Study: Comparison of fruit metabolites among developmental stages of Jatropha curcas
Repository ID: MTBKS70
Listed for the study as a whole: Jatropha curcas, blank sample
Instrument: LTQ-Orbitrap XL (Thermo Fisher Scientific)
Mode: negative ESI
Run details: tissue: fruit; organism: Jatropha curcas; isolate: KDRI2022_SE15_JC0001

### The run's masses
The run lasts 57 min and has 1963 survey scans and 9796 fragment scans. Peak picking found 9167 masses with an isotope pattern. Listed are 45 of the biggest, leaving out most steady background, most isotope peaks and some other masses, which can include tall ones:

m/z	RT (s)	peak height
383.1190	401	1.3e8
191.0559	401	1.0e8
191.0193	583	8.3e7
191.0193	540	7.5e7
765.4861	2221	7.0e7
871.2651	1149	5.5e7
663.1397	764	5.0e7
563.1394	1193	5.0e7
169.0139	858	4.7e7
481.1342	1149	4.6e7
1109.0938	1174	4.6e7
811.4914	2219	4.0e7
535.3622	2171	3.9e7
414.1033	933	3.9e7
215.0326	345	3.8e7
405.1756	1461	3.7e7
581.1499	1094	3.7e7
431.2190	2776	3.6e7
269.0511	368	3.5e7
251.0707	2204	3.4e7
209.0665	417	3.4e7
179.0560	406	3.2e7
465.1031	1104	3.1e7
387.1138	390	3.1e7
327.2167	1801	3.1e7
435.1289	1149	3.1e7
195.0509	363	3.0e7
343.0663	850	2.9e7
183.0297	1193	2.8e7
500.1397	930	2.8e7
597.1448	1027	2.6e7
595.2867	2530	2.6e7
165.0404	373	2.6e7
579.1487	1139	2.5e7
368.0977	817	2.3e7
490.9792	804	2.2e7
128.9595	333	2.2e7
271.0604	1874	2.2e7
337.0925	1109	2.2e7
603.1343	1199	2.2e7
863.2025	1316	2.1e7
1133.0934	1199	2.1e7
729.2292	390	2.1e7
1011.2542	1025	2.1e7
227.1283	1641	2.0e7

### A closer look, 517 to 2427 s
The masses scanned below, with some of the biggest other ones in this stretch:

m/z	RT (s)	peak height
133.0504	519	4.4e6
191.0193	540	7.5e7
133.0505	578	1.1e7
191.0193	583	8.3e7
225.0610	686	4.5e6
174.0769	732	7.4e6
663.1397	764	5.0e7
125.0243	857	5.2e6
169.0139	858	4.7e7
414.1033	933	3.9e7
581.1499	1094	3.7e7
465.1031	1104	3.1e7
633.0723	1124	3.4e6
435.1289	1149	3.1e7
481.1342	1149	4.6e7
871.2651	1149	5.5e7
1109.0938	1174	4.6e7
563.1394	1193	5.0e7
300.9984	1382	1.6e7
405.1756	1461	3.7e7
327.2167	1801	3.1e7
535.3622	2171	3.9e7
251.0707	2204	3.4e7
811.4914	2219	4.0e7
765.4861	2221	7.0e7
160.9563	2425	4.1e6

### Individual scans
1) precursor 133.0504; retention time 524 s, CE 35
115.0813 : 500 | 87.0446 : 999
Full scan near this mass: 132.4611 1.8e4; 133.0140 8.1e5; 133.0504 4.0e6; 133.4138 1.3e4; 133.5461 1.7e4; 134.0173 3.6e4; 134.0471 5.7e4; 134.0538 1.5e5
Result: Composition C5H9O4-; not identified further.

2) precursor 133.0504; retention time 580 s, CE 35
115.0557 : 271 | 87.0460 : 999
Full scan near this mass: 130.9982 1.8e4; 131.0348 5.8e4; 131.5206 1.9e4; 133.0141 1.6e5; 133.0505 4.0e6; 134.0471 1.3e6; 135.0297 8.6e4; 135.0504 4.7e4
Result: Composition C5H9O4-; not identified further.

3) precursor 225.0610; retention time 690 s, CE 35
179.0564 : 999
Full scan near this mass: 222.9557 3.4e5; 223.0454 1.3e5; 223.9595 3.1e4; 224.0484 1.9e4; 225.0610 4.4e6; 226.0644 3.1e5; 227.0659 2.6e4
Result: Composition C7H13O8-; not identified further.

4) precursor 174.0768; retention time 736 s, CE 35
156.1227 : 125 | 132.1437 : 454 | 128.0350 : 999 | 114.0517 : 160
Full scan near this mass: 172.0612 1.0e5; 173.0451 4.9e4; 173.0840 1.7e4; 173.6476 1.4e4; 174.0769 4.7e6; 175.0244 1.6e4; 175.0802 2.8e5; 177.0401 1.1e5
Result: Composition C7H12NO4-; not identified further.

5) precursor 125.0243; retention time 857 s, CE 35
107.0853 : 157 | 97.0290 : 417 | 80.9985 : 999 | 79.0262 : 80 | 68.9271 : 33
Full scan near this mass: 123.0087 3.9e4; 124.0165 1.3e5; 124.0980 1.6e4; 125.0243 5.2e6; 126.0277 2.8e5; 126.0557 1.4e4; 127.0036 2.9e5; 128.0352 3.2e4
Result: Composition C6H5O3-; not identified further.
Chance of each structure for C6H6O3 [M-H]-: 2,3-Dimethylmaleic anhydride, CC1=C(C)C(=O)OC1=O, p=0.45 | 4-methylcyclopentane-1,2,3-trione, CC1CC(=O)C(=O)C1=O, p=0.05 | not listed, p=0.50

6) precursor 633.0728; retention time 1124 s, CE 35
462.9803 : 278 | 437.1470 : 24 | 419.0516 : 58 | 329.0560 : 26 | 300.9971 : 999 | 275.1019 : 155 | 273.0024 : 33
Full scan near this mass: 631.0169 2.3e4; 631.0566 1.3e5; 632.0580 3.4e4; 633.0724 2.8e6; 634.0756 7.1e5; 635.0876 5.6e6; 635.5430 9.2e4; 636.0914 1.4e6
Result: Corilagin, O=C(OC1OC2COC(=O)c3cc(O)c(O)c(O)c3-c3c(cc(O)c(O)c3O)C(=O)OC(C2O)C1O)c1cc(O)c(O)c(O)c1 or a close isomer (C27H22O18, [M-H]-).
Chance of each structure for C27H22O18 [M-H]-: Corilagin, O=C(OC1OC2COC(=O)c3cc(O)c(O)c(O)c3-c3c(cc(O)c(O)c3O)C(=O)OC(C2O)C1O)c1cc(O)c(O)c(O)c1, p=0.44 | Strictinin, O=C(OC1OC2COC(=O)c3cc(O)c(O)c(O)c3-c3c(cc(O)c(O)c3O)C(=O)OC2C(O)C1O)c1cc(O)c(O)c(O)c1, p=0.10 | not listed, p=0.46

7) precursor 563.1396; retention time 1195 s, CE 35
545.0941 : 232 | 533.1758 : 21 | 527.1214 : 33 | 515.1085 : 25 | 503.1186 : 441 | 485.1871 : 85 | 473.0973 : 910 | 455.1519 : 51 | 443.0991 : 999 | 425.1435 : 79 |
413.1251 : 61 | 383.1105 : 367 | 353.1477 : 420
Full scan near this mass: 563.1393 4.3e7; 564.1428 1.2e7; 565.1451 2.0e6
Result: Composition C26H27O14-; not identified further.

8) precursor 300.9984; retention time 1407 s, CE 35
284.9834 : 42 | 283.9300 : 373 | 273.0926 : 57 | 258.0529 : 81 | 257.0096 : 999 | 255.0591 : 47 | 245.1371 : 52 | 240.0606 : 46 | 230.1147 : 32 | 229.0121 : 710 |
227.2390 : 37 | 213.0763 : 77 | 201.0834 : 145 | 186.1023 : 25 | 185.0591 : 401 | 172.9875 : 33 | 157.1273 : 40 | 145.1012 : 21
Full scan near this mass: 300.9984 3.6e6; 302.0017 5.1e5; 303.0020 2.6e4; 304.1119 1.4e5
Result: Ellagic acid, O=c1oc2c(O)c(O)cc3c(=O)oc4c(O)c(O)cc1c4c23 or a close isomer (C14H6O8, [M-H]-).
Chance of each structure for C14H6O8 [M-H]-: Ellagic acid, O=c1oc2c(O)c(O)cc3c(=O)oc4c(O)c(O)cc1c4c23, p=0.44 | O=c1cc(O)c2c(O)oc3c(=O)cc(O)c4c(O)oc1c2c43, p=0.04 | not listed, p=0.52

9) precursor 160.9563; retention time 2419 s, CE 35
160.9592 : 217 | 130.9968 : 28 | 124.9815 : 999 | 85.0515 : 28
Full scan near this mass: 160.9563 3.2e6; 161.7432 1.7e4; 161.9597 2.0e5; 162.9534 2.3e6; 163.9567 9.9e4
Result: Composition C6H3Cl2O-; not identified further. Possibly formed in the source.

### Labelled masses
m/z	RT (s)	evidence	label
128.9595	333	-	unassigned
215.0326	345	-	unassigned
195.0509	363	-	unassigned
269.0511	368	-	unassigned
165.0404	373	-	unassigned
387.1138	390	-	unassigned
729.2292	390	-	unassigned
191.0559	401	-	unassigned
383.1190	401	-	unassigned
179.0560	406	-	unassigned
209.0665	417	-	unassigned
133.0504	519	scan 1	C5H9O4-
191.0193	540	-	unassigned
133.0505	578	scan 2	C5H9O4-
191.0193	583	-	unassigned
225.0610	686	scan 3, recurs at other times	C7H13O8- (perhaps background, or a peak's tail)
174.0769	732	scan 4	C7H12NO4-
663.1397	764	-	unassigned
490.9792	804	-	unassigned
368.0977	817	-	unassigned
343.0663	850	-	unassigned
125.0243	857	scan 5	C6H5O3-
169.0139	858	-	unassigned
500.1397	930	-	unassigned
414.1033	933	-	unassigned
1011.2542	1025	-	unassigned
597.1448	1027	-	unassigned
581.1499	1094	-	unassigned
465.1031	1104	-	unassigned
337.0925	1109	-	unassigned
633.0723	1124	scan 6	Corilagin or an isomer, C27H22O18 [M-H]-
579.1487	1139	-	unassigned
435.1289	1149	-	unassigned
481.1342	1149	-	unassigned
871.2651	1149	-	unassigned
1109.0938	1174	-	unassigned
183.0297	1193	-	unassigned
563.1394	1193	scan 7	C26H27O14-
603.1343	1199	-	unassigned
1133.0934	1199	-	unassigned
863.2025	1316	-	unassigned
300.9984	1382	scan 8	Ellagic acid or an isomer, C14H6O8 [M-H]-
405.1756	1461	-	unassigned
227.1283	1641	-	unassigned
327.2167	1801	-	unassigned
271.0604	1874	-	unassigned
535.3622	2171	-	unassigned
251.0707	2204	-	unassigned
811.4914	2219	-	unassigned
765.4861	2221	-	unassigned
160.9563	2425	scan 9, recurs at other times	probably C6H3Cl2O- (perhaps background, or a peak's tail)
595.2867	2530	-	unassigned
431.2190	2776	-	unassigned